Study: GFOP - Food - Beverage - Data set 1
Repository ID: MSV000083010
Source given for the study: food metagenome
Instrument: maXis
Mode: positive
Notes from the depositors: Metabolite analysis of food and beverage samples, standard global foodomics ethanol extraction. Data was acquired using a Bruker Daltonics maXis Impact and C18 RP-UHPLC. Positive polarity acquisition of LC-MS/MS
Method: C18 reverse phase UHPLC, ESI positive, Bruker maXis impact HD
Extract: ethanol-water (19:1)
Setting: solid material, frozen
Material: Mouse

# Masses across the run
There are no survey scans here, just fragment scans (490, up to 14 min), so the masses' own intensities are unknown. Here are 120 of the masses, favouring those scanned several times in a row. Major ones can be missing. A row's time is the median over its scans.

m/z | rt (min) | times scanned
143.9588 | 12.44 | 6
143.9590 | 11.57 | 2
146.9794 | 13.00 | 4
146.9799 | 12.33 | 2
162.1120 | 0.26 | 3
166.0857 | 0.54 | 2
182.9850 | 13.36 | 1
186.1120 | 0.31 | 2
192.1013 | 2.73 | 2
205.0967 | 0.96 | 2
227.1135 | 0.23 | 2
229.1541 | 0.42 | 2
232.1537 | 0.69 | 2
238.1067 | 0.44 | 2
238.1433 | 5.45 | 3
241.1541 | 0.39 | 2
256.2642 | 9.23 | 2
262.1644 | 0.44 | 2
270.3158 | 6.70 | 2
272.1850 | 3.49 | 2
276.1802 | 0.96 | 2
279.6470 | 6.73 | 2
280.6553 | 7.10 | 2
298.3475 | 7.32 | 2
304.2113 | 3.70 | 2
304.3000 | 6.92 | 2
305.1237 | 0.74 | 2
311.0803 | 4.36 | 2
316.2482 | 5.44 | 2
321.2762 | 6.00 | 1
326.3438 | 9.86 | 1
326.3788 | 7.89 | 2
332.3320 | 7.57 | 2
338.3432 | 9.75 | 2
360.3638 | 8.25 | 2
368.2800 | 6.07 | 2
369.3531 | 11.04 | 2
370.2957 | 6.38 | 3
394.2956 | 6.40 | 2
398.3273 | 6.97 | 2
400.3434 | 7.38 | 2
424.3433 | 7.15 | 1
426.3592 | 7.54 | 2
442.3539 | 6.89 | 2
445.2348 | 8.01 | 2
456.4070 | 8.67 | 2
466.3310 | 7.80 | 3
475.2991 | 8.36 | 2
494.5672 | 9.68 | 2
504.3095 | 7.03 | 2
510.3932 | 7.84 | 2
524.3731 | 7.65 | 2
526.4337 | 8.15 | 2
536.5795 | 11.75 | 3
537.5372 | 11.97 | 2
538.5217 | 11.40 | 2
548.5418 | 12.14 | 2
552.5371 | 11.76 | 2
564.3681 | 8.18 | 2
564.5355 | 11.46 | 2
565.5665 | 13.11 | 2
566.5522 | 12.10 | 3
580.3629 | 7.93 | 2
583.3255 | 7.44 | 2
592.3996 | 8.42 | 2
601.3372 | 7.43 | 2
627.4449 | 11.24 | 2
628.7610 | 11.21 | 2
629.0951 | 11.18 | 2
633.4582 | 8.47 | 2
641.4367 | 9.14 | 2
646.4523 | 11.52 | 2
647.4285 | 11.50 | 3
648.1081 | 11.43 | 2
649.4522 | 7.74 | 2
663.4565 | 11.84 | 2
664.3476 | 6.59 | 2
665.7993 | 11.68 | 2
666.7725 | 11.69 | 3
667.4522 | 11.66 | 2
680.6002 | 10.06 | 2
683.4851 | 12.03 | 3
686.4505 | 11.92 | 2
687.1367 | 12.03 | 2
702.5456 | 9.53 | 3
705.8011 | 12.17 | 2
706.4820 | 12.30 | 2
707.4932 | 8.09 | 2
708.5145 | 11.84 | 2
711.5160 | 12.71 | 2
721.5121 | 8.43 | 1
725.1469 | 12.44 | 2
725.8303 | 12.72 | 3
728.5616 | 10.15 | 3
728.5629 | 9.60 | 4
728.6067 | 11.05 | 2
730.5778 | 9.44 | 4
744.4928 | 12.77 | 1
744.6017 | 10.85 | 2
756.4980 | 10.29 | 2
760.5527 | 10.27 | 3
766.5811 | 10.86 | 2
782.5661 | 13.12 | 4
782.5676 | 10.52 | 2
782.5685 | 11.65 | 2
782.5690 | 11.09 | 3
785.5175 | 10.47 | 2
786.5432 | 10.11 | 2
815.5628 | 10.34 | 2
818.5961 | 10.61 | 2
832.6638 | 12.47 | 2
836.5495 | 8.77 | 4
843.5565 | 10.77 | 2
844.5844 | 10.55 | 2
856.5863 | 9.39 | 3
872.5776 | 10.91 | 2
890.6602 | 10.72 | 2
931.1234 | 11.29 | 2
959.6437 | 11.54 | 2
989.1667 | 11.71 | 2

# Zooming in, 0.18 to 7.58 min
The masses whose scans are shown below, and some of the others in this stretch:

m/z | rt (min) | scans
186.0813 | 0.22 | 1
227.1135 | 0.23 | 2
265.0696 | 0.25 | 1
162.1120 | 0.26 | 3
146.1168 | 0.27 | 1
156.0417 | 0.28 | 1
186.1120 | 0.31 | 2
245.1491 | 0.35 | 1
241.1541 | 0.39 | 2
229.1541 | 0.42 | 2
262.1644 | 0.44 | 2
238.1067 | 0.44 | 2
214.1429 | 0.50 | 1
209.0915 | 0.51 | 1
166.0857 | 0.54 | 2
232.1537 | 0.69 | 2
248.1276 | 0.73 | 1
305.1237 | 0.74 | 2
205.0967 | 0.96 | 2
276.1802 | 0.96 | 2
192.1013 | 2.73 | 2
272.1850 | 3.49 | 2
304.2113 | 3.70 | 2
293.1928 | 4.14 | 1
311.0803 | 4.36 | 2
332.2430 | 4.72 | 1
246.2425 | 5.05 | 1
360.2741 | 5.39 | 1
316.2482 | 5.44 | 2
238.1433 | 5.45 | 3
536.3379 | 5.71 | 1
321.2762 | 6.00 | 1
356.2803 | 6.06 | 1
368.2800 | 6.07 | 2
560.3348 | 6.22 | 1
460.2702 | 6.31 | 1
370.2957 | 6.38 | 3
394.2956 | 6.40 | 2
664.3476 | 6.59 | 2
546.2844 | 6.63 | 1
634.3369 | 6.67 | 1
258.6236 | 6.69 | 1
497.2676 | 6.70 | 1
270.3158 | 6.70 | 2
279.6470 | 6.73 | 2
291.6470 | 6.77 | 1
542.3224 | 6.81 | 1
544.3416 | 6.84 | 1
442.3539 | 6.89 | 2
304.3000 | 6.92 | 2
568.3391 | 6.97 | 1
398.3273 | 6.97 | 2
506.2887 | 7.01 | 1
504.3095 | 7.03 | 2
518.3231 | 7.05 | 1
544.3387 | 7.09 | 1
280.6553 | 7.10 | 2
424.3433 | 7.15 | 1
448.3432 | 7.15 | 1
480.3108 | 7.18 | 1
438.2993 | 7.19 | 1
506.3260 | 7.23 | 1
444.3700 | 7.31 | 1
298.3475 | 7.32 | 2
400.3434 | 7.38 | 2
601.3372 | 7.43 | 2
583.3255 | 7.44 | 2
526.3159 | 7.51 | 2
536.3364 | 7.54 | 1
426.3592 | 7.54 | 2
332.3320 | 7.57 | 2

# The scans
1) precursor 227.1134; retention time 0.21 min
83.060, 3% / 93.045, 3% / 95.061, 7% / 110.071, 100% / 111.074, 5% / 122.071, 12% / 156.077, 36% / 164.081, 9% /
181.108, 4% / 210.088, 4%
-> [M+H]+, C9H14N4O3, NCCC(O)=NC(Cc1cnc[nH]1)C(=O)O, Carnosine [level 2].
Fragment ions:
- m/z 210.088 C9H12N3O3+ (NH3 lost)
- m/z 181.108 C8H13N4O+ (CH2O2 lost)
- m/z 164.081 C8H10N3O+ (CH5NO2 lost)
- m/z 156.077 C6H10N3O2+ (C3H5NO lost)
- m/z 122.071 C6H8N3+
- m/z 110.071 C5H8N3+ histidine immonium
- m/z 95.061 C5H7N2+
- m/z 93.045 C5H5N2+
- m/z 83.060 C4H7N2+ (*Cc1cnc[nH]1)

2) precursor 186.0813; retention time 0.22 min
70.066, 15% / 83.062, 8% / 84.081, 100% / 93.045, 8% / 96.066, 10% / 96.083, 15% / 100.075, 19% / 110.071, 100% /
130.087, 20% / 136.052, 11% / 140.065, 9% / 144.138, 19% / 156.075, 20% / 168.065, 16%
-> Formula candidates: C6H12N5S+, score 0.27. Fragments with one fitting formula: 96.083 C6H10N+, 84.081 C5H10N+, 83.062 C4H7N2+, 70.066 C4H8N+.

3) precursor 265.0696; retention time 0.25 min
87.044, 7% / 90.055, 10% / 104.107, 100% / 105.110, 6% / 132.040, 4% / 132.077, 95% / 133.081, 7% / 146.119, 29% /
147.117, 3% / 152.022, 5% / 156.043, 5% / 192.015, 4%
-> Comes out with scan 1, and the two masses fit one molecule, C9H14N4O3, as [M+H]+ there and [M+K]+ here. That would make the ion C9H14KN4O3+.

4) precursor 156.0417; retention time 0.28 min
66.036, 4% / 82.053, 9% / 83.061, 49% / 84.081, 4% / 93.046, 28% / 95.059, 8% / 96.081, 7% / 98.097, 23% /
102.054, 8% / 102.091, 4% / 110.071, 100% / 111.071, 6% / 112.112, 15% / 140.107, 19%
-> Unassigned.

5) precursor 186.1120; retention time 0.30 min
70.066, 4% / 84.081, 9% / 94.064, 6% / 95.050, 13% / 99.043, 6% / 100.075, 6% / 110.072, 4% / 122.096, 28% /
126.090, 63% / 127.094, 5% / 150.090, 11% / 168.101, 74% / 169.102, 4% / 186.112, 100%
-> Likely formula C9H15NO3 ([M+H]+, ion C9H16NO3+). (p = 0.86).
Fragment ions:
- m/z 186.112 C9H16NO3+ (precursor)
- m/z 168.101 C9H14NO2+ (H2O lost)
- m/z 150.090 C9H12NO+ (2 H2O lost)
- m/z 126.090 C7H12NO+ (C2H4O2 lost)
- m/z 122.096 C8H12N+ (CH2O2 + H2O lost)
- m/z 100.075 C5H10NO+ (C4H6O2 lost)
- m/z 99.043 C5H7O2+ (C4H9NO lost)
- m/z 95.050 C6H7O+ (C3H9NO2 lost)
- m/z 94.064 C6H8N+ (C3H8O3 lost)
- m/z 84.081 C5H10N+
- m/z 70.066 C4H8N+

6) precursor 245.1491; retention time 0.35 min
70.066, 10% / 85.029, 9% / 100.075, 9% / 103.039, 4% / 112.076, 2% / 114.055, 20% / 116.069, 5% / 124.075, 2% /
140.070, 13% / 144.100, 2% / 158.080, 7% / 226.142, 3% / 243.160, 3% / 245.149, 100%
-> Ion formula C11H21N2O4+; adduct and structure open. (p = 0.98).
Fragment ions:
- m/z 245.149 C11H21N2O4+ (precursor)
- m/z 158.080 C7H12NO3+ (C4H9NO lost)
- m/z 144.100 C7H14NO2+
- m/z 140.070 C7H10NO2+
- m/z 124.075 C7H10NO+
- m/z 116.069 C5H10NO2+
- m/z 114.055 C5H8NO2+
- m/z 112.076 C6H10NO+
- m/z 103.039 C4H7O3+
- m/z 100.075 C5H10NO+
- m/z 85.029 C4H5O2+
- m/z 70.066 C4H8N+

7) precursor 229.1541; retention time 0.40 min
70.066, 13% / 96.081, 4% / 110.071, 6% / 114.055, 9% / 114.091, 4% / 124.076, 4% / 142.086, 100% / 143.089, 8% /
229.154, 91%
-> Tentatively Tmap, CC(C(=O)N1CCCC1C(=O)[O-])[N+](C)(C)C (C11H21N2O3, [M]+). (p = 0.69).
Fragment ions:
- m/z 229.154 C11H21N2O3+ (precursor)
- m/z 142.086 C7H12NO2+ (C4H9NO lost)
- m/z 124.076 C7H10NO+
- m/z 114.091 C6H12NO+
- m/z 114.055 C5H8NO2+
- m/z 96.081 C6H10N+
- m/z 70.066 C4H8N+
Ranked candidates:
- Tmap, CC(C(=O)N1CCCC1C(=O)[O-])[N+](C)(C)C as [M]+ (0.69)
- C[N+](C)(C)CCC(=O)N1CCCC1C(=O)O as [M]+ (in silico) (0.03)
- none of these (0.28)

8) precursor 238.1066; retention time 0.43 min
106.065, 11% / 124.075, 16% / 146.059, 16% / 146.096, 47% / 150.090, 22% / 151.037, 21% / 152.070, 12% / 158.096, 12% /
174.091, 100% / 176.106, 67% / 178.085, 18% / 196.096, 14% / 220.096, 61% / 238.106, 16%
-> Likely formula C12H15NO4 ([M+H]+, ion C12H16NO4+). (p = 0.75).
Fragment ions:
- m/z 238.106 C12H16NO4+ (precursor)
- m/z 220.096 C12H14NO3+ (H2O lost)
- m/z 196.096 C10H14NO3+ (C2H2O lost)
- m/z 178.085 C10H12NO2+ (C2H4O2 lost)
- m/z 176.106 C11H14NO+ (CH2O3 lost)
- m/z 174.091 C11H12NO+ (CH2O2 + H2O lost)
- m/z 158.096 C11H12N+ (CH4O4 lost)
- m/z 152.070 C8H10NO2+ (C4H6O2 lost)
- m/z 151.037 C8H7O3+ (C4H9NO lost)
- m/z 150.090 C9H12NO+ (C3H4O3 lost)
- m/z 146.096 C10H12N+ (C2H4O4 lost)
- m/z 146.059 C9H8NO+ (C3H8O3 lost)
- m/z 124.075 C7H10NO+
- m/z 106.065 C7H8N+

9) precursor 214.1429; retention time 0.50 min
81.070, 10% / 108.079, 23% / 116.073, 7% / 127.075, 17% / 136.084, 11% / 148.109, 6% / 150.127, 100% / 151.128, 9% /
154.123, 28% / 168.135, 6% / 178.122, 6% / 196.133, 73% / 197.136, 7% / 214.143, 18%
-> Likely formula C11H19NO3 ([M+H]+, ion C11H20NO3+). (p = 0.91).
Fragment ions:
- m/z 214.143 C11H20NO3+ (precursor)
- m/z 196.133 C11H18NO2+ (H2O lost)
- m/z 178.122 C11H16NO+ (2 H2O lost)
- m/z 154.123 C9H16NO+ (C2H4O2 lost)
- m/z 150.127 C10H16N+ (CH2O2 + H2O lost)
- m/z 127.075 C7H11O2+ (C4H9NO lost)
- m/z 108.079 C7H10N+
- m/z 81.070 C6H9+

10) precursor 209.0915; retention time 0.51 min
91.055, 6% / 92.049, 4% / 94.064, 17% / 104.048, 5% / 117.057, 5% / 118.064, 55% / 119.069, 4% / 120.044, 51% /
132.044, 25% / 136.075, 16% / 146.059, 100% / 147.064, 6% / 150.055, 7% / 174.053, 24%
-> Putatively Kynurenine (C10H12N2O3, [M+H]+): C(=O)(CC(N)C(=O)O)c1ccccc1N Stereochemistry is not determined. (Organooxygen compounds).
Fragment ions:
- m/z 174.053 C10H8NO2+ (H2O + NH3 lost)
- m/z 146.059 C9H8NO+ (CH5NO2 lost)
- m/z 136.075 C8H10NO+ (*CC(=O)c1ccccc1N)
- m/z 132.044 C8H6NO+ (C2H7NO2 lost)
- m/z 120.044 C7H6NO+ (*C(=O)c1ccccc1N)
- m/z 118.064 C8H8N+ (C2H5NO3 lost)
- m/z 94.064 C6H8N+ (*c1ccccc1N)
- m/z 91.055 C7H7+

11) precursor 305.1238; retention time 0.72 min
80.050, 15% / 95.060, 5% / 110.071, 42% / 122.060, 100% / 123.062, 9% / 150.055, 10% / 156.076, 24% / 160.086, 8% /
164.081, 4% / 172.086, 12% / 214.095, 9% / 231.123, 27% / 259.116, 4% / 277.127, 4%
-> Likely formula C14H16N4O4 ([M+H]+, ion C14H17N4O4+). (p = 0.83). Likely class: Carboxylic acids and derivatives.
Fragment ions:
- m/z 277.127 C13H17N4O3+ (CO lost)
- m/z 259.116 C13H15N4O2+ (CH2O2 lost)
- m/z 231.123 C12H15N4O+ (C2H2O3 lost)
- m/z 172.086 C10H10N3+
- m/z 164.081 C8H10N3O+
- m/z 160.086 C9H10N3+
- m/z 156.076 C6H10N3O2+
- m/z 150.055 C8H8NO2+
- m/z 122.060 C7H8NO+
- m/z 110.071 C5H8N3+
- m/z 95.060 C5H7N2+
- m/z 80.050 C5H6N+
Ranked candidates for C14H16N4O4 [M+H]+:
- O=Cc1cccn1CCC(=O)NC(Cc1cnc[nH]1)C(=O)O (in silico) (0.14)
- CC(=O)c1cccn1CC(=O)NC(Cc1cnc[nH]1)C(=O)O (in silico) (0.03)
- none of these (0.83)

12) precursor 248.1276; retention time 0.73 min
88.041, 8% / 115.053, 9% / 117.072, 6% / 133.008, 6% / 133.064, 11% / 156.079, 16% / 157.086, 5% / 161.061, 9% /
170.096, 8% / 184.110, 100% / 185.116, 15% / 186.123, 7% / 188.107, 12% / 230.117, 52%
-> Likely formula C14H17NO3 ([M+H]+, ion C14H18NO3+). (p = 0.84).
Fragment ions:
- m/z 230.117 C14H16NO2+ (H2O lost)
- m/z 188.107 C12H14NO+ (C2H4O2 lost)
- m/z 184.110 C13H14N+ (CH2O2 + H2O lost)
- m/z 170.096 C12H12N+ (C2H6O3 lost)
- m/z 161.061 C10H9O2+ (C4H9NO lost)
- m/z 157.086 C8H13O3+ (C6H5N lost)
- m/z 156.079 C11H10N+ (C3H8O3 lost)
- m/z 133.064 C9H9O+
- m/z 115.053 C9H7+
- m/z 88.041 C3H6NO2+

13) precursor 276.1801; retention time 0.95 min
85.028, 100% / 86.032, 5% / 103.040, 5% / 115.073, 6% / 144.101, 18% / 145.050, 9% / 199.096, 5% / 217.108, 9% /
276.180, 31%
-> [M+H]+ of CAR 6:0;O, C13H25NO5 (rule-based lipid annotation).
Fragment ions:
- m/z 276.180 C13H26NO5+ (precursor)
- m/z 217.108 C10H17O5+ (C3H9N lost)
- m/z 199.096 C10H15O4+
- m/z 145.050 C6H9O4+
- m/z 144.101 C7H14NO2+
- m/z 103.040 C4H7O3+
- m/z 85.028 C4H5O2+

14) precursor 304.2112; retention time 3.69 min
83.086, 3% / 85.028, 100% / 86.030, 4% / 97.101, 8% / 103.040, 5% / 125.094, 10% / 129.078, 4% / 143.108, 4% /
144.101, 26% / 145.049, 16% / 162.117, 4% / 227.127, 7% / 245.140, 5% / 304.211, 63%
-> [M+H]+ of CAR 8:0;O, C15H29NO5 (rule-based lipid annotation). Only the carbons, unsaturation and extra oxygens of the chain are known.
Fragment ions:
- m/z 304.211 C15H30NO5+ (precursor)
- m/z 245.140 C12H21O5+ (C3H9N lost)
- m/z 227.127 C12H19O4+
- m/z 145.049 C6H9O4+
- m/z 144.101 C7H14NO2+
- m/z 125.094 C8H13O+
- m/z 103.040 C4H7O3+
- m/z 97.101 C7H13+
- m/z 85.028 C4H5O2+

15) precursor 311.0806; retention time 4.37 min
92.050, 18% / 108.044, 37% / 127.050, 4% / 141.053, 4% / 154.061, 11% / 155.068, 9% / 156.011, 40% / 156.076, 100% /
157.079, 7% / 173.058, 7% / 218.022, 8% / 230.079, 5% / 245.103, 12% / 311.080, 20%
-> [M+H]+ of C12H14N4O4S, probably Sulfadimethoxine, COc1cc(NS(=O)(=O)c2ccc(N)cc2)nc(OC)n1. (p = 0.79). Likely class: Benzene and substituted derivatives.
Fragment ions:
- m/z 311.080 C12H15N4O4S+ (precursor)
- m/z 245.103 C12H13N4O2+ (H2O2S lost)
- m/z 218.022 C6H8N3O4S+ (*S(=O)(=O)Nc1cc(OC)nc(OC)n1)
- m/z 156.076 C6H10N3O2+ (*Nc1cc(OC)nc(OC)n1)
- m/z 156.011 C6H6NO2S+ (*S(=O)(=O)c1ccc(N)cc1)
- m/z 154.061 C6H8N3O2+ (*Nc1cc(OC)nc(OC)n1)
- m/z 108.044 C6H6NO+
- m/z 92.050 C6H6N+ (*c1ccc(N)cc1)
Ranked candidates for C12H14N4O4S [M+H]+:
- Sulfadimethoxine, COc1cc(NS(=O)(=O)c2ccc(N)cc2)nc(OC)n1 (0.79)
- sulphamoprine, COc1cc(OC)nc(NS(=O)(=O)c2ccc(N)cc2)n1 (0.09)
- Sulfadoxine, COc1ncnc(NS(=O)(=O)c2ccc(N)cc2)c1OC (0.05)
- none of these (0.07)

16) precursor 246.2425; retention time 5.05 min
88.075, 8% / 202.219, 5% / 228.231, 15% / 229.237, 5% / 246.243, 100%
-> Likely formula C14H31NO2 ([M+H]+, ion C14H32NO2+). (p = 0.77).
Fragment ions:
- m/z 246.243 C14H32NO2+ (precursor)
- m/z 228.231 C14H30NO+ (H2O lost)
- m/z 88.075 C4H10NO+
Ranked candidates for C14H28O2 [M+NH4]+:
- Myristic acid, CCCCCCCCCCCCCC(=O)O (0.19)
- none of these (0.81)

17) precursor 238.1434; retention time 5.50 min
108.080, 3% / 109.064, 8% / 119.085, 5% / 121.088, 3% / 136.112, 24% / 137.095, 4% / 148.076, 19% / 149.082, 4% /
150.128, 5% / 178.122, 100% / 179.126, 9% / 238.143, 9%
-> Likely formula C13H19NO3 ([M+H]+, ion C13H20NO3+). (p = 0.86).
Fragment ions:
- m/z 238.143 C13H20NO3+ (precursor)
- m/z 178.122 C11H16NO+ (C2H4O2 lost)
- m/z 150.128 C10H16N+ (C3H4O3 lost)
- m/z 148.076 C9H10NO+ (C4H10O2 lost)
- m/z 137.095 C9H13O+
- m/z 136.112 C9H14N+
- m/z 119.085 C9H11+
- m/z 109.064 C7H9O+

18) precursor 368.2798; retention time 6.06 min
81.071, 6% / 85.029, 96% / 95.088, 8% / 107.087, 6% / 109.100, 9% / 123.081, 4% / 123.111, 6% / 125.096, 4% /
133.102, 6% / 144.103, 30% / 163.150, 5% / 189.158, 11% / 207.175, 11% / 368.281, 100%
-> CAR 14:2, C21H37NO4, [M+H]+; acylcarnitine by its class-specific fragments.
Fragment ions:
- m/z 368.281 C21H38NO4+ (precursor)
- m/z 207.175 C14H23O+
- m/z 163.150 C12H19+
- m/z 144.103 C7H14NO2+
- m/z 133.102 C10H13+
- m/z 125.096 C8H13O+
- m/z 123.081 C8H11O+
- m/z 109.100 C8H13+
- m/z 107.087 C8H11+
- m/z 85.029 C4H5O2+
- m/z 81.071 C6H9+

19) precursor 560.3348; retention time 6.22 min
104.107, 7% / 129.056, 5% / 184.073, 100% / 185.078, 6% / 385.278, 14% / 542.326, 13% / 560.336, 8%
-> Likely formula C28H50NO8P ([M+H]+, ion C28H51NO8P+). (p = 0.97). Likely class: Glycerophospholipids.
Fragment ions:
- m/z 560.336 C28H51NO8P+ (precursor)
- m/z 542.326 C28H49NO7P+ (H2O lost)
- m/z 129.056 C6H9O3+
- m/z 104.107 C5H14NO+

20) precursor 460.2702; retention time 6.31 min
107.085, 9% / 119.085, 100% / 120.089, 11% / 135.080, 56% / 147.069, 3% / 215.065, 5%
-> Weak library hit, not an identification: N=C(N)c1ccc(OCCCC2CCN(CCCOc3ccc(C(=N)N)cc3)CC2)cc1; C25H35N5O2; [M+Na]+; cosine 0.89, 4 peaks.

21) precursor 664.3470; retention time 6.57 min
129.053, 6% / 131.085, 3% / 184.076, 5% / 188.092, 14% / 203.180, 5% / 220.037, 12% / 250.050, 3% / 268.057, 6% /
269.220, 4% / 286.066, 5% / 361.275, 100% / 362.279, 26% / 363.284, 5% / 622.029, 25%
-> Likely formula C31H54NO12P ([M+H]+, ion C31H55NO12P+). (p = 0.88).
Fragment ions:
- m/z 361.275 C23H37O3+
- m/z 203.180 C15H23+
- m/z 188.092 C8H14NO4+
- m/z 129.053 C6H9O3+
Ranked candidates for C31H54NO12P [M+H]+:
- CCCCCC=CCC=CCC=CCC=CCCCC(=O)OC(CO)COP(=O)(O)OCCNCC1(O)OCC(O)C(O)C1O (in silico) (0.15)
- CCCCCC=CCC=CCC=CCC=CCCCC(=O)OCC(O)COP(=O)(O)OCCNCC1(O)OCC(O)C(O)C1O (in silico) (0.06)
- none of these (0.79)

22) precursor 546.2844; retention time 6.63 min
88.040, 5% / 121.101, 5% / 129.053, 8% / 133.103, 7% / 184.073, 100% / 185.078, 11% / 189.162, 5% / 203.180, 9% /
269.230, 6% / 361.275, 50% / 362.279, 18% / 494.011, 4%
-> Likely formula C26H44NO9P ([M+H]+, ion C26H45NO9P+). A better scan would help confirm this. (p = 0.90).
Fragment ions:
- m/z 361.275 C23H37O3+
- m/z 203.180 C15H23+
- m/z 189.162 C14H21+
- m/z 133.103 C10H13+
- m/z 129.053 C6H9O3+
- m/z 121.101 C9H13+
- m/z 88.040 C3H6NO2+

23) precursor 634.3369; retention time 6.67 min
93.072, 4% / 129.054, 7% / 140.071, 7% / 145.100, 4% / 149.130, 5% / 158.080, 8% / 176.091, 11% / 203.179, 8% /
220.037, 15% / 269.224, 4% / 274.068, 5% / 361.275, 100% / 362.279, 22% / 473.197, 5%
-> Best ion formula, uncertain: C30H53NO11P+. (p = 0.54).
Fragment ions:
- m/z 361.275 C23H37O3+
- m/z 269.224 C20H29+
- m/z 203.179 C15H23+
- m/z 176.091 C7H14NO4+
- m/z 158.080 C7H12NO3+
- m/z 145.100 C11H13+
- m/z 140.071 C7H10NO2+
- m/z 129.054 C6H9O3+

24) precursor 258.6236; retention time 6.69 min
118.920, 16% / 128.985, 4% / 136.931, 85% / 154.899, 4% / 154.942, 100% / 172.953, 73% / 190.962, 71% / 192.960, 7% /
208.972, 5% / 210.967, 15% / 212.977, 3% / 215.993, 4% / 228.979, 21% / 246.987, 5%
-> Likely inorganic or metal-containing ion. (p = 0.80)

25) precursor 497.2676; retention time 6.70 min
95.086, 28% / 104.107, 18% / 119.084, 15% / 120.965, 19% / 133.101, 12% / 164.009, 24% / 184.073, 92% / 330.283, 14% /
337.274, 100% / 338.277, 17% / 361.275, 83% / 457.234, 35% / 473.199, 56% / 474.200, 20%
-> Fragments with one fitting formula: 104.107 C5H14NO+.

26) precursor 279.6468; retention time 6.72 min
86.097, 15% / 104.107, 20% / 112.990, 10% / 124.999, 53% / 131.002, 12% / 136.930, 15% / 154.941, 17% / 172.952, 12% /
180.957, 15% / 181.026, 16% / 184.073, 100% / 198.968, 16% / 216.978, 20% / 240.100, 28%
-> Unassigned.

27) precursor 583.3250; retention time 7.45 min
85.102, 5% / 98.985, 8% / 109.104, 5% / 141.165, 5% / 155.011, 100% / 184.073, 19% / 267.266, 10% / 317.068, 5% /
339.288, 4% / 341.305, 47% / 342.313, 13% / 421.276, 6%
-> Probably LPI 18:0, C27H53O12P, as [M+H-H2O]+. (p = 0.78).
Fragment ions:
- m/z 421.276 C21H41O8+
- m/z 341.305 C21H41O3+
- m/z 339.288 C21H39O3+
- m/z 267.266 C18H35O+
- m/z 141.165 C10H21+
- m/z 98.985 H4O4P+
- m/z 85.102 C6H13+

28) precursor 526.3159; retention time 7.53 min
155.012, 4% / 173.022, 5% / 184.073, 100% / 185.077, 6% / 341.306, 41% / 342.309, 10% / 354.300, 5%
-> A weak lead: LPS 18:0, C24H48NO9P, [M+H]+. (p = 0.57).
Fragment ions:
- m/z 354.300 C21H40NO3+
- m/z 341.306 C21H41O3+

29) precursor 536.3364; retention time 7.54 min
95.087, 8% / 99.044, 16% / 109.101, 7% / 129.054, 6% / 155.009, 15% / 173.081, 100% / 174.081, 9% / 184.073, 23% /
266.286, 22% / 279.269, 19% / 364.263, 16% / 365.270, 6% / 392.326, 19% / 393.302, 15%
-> Likely formula C26H50NO8P ([M+H]+, ion C26H51NO8P+). (p = 0.74). Likely class: Glycerophospholipids.
Fragment ions:
- m/z 393.302 C24H41O4+
- m/z 392.326 C21H47NO3P+
- m/z 365.270 C22H37O4+
- m/z 364.263 C18H39NO4P+
- m/z 279.269 C19H35O+
- m/z 266.286 C18H36N+
- m/z 173.081 C8H13O4+
- m/z 155.009 C3H8O5P+
- m/z 129.054 C6H9O3+
- m/z 109.101 C8H13+
- m/z 99.044 C5H7O2+
- m/z 95.087 C7H11+

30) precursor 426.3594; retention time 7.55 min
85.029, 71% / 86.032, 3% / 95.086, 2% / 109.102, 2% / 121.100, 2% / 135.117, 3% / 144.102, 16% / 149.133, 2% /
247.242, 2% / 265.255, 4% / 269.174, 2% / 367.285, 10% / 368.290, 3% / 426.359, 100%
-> C25H47NO4, seen as [M+H]+: CAR 18:1.
Fragment ions:
- m/z 426.359 C25H48NO4+ (precursor)
- m/z 367.285 C22H39O4+ (C3H9N lost)
- m/z 269.174 C15H25O4+
- m/z 265.255 C18H33O+
- m/z 247.242 C18H31+
- m/z 144.102 C7H14NO2+
- m/z 135.117 C10H15+
- m/z 109.102 C8H13+
- m/z 95.086 C7H11+
- m/z 85.029 C4H5O2+

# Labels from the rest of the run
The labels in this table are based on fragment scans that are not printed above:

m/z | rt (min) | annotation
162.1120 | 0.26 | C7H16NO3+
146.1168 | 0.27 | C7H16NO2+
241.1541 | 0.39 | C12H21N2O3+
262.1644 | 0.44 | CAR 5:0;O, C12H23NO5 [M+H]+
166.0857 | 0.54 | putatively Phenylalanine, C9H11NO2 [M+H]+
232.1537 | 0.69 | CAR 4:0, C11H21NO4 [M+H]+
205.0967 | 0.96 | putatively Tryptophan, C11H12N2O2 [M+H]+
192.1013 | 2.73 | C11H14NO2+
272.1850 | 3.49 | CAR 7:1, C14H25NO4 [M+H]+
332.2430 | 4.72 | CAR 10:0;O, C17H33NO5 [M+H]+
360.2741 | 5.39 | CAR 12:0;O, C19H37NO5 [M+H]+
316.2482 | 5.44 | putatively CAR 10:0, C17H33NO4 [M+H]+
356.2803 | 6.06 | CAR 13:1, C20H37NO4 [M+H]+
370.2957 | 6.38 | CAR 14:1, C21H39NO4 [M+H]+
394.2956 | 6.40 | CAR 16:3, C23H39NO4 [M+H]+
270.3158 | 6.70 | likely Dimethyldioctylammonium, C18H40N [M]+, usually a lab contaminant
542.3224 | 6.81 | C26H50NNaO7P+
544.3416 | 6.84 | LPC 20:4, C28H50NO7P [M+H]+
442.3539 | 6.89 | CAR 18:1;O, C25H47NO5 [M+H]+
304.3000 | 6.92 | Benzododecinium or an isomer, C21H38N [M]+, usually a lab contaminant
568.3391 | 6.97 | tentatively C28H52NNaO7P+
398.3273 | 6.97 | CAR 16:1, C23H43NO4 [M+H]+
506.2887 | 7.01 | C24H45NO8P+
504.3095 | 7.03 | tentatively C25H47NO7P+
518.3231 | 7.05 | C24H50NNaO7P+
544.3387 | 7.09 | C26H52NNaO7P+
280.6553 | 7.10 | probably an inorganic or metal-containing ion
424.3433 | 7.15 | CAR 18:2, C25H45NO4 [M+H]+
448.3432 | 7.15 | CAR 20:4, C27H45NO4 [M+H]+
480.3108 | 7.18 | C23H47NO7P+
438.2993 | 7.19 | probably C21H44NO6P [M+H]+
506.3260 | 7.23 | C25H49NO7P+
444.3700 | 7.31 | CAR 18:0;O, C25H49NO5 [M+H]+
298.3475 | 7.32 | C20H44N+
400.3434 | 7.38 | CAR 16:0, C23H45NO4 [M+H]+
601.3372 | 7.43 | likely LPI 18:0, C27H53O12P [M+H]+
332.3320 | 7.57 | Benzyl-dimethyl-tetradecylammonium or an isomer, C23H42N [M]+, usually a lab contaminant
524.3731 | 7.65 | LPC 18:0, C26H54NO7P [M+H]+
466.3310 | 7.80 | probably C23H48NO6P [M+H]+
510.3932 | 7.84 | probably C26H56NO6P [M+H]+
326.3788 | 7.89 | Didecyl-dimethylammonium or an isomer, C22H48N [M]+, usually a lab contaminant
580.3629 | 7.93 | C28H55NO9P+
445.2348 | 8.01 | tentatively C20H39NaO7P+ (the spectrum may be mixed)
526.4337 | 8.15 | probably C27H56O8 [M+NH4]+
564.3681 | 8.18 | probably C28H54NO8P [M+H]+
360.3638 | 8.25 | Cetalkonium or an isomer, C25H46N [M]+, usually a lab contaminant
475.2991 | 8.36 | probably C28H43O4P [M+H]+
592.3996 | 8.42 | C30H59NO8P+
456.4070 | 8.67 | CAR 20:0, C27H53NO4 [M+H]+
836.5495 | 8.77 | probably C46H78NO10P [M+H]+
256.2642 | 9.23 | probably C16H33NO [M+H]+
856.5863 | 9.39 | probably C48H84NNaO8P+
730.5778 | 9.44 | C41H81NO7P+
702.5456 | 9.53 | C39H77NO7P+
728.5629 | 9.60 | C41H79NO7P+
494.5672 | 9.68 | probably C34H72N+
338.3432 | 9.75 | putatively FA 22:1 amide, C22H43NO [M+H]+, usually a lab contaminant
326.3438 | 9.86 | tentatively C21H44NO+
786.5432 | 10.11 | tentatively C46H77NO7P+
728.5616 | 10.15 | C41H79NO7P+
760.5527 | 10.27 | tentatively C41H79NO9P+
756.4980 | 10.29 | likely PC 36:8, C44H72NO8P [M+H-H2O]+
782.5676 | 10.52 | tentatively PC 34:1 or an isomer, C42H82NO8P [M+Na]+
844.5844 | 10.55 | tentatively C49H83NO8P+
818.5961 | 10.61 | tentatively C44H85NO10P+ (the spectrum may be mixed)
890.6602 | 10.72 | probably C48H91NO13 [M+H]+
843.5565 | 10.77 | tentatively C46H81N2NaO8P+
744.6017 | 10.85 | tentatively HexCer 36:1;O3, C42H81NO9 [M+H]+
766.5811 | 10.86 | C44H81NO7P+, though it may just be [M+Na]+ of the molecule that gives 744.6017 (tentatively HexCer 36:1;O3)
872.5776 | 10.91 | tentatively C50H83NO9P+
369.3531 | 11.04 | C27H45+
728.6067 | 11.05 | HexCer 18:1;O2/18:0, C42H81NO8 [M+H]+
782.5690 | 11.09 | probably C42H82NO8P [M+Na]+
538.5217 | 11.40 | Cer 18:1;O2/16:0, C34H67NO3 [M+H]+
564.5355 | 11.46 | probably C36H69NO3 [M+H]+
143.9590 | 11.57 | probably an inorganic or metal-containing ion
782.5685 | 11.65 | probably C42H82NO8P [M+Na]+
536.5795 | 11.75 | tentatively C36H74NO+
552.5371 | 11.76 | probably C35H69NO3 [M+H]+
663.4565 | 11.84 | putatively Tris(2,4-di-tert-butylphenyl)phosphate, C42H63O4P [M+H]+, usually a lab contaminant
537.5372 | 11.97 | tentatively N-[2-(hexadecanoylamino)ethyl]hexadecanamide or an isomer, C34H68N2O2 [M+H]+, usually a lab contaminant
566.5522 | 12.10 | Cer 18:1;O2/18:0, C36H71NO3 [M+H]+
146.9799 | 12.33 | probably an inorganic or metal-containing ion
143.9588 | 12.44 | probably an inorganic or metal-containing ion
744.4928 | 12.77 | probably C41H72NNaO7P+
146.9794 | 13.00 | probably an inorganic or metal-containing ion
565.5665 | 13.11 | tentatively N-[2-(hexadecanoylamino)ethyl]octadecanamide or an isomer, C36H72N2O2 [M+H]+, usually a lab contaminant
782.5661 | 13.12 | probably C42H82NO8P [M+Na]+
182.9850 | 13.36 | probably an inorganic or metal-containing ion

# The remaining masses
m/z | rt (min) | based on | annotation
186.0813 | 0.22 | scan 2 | unassigned
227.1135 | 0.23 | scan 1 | putatively Carnosine, C9H14N4O3 [M+H]+
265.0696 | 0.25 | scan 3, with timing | probably [M+K]+ of the molecule that gives 227.1135 (putatively Carnosine)
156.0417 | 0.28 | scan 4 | unassigned
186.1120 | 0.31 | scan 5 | probably C9H15NO3 [M+H]+
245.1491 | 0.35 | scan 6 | C11H21N2O4+
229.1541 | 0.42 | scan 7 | tentatively Tmap, C11H21N2O3 [M]+
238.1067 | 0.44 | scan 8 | probably C12H15NO4 [M+H]+
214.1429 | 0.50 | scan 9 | probably C11H19NO3 [M+H]+
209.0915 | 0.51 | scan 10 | putatively Kynurenine, C10H12N2O3 [M+H]+
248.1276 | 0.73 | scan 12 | probably C14H17NO3 [M+H]+
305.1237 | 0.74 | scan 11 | probably C14H16N4O4 [M+H]+
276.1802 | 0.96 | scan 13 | CAR 6:0;O, C13H25NO5 [M+H]+
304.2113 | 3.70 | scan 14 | CAR 8:0;O, C15H29NO5 [M+H]+
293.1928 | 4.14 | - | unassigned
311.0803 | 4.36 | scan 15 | likely Sulfadimethoxine, C12H14N4O4S [M+H]+, often an added standard
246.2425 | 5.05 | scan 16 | probably C14H31NO2 [M+H]+
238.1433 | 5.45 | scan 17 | probably C13H19NO3 [M+H]+
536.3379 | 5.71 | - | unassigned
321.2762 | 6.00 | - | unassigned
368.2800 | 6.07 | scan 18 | CAR 14:2, C21H37NO4 [M+H]+
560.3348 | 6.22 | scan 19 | probably C28H50NO8P [M+H]+
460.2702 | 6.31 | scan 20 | unassigned
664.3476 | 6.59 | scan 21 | probably C31H54NO12P [M+H]+
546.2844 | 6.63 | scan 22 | probably C26H44NO9P [M+H]+
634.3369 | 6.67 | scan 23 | tentatively C30H53NO11P+
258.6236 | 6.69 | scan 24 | probably an inorganic or metal-containing ion
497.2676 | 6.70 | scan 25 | unassigned
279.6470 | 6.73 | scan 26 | unassigned
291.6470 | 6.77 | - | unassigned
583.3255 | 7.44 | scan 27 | likely LPI 18:0, C27H53O12P [M+H-H2O]+
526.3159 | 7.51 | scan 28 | tentatively LPS 18:0, C24H48NO9P [M+H]+
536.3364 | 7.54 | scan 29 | probably C26H50NO8P [M+H]+
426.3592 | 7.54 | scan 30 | putatively CAR 18:1, C25H47NO4 [M+H]+
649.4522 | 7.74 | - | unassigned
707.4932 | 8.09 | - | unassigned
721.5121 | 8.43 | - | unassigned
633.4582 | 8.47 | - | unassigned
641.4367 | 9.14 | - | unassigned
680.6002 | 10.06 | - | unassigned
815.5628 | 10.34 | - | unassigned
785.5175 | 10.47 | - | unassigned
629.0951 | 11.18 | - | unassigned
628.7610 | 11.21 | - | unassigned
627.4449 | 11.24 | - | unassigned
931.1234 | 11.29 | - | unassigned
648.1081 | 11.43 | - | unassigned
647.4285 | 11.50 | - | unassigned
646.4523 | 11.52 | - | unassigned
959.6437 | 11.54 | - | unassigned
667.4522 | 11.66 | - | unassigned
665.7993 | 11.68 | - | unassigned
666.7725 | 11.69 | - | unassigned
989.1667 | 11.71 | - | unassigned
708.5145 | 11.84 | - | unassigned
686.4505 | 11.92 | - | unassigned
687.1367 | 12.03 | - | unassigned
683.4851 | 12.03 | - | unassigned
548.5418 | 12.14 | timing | probably [M+H-H2O]+ of the molecule that gives 566.5522 (Cer 18:1;O2/18:0)
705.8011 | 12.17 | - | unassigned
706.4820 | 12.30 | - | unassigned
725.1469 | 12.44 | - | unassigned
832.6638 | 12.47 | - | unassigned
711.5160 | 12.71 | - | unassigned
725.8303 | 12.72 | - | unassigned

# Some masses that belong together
- At 0.23 min, 2 masses probably come from one molecule, putatively Carnosine (C9H14N4O3): 227.1135 [M+H]+ and 265.0696 [M+K]+.
- At 12.10 min, 2 masses probably come from one molecule, Cer 18:1;O2/18:0 (C36H71NO3): 566.5522 [M+H]+ and 548.5418 [M+H-H2O]+.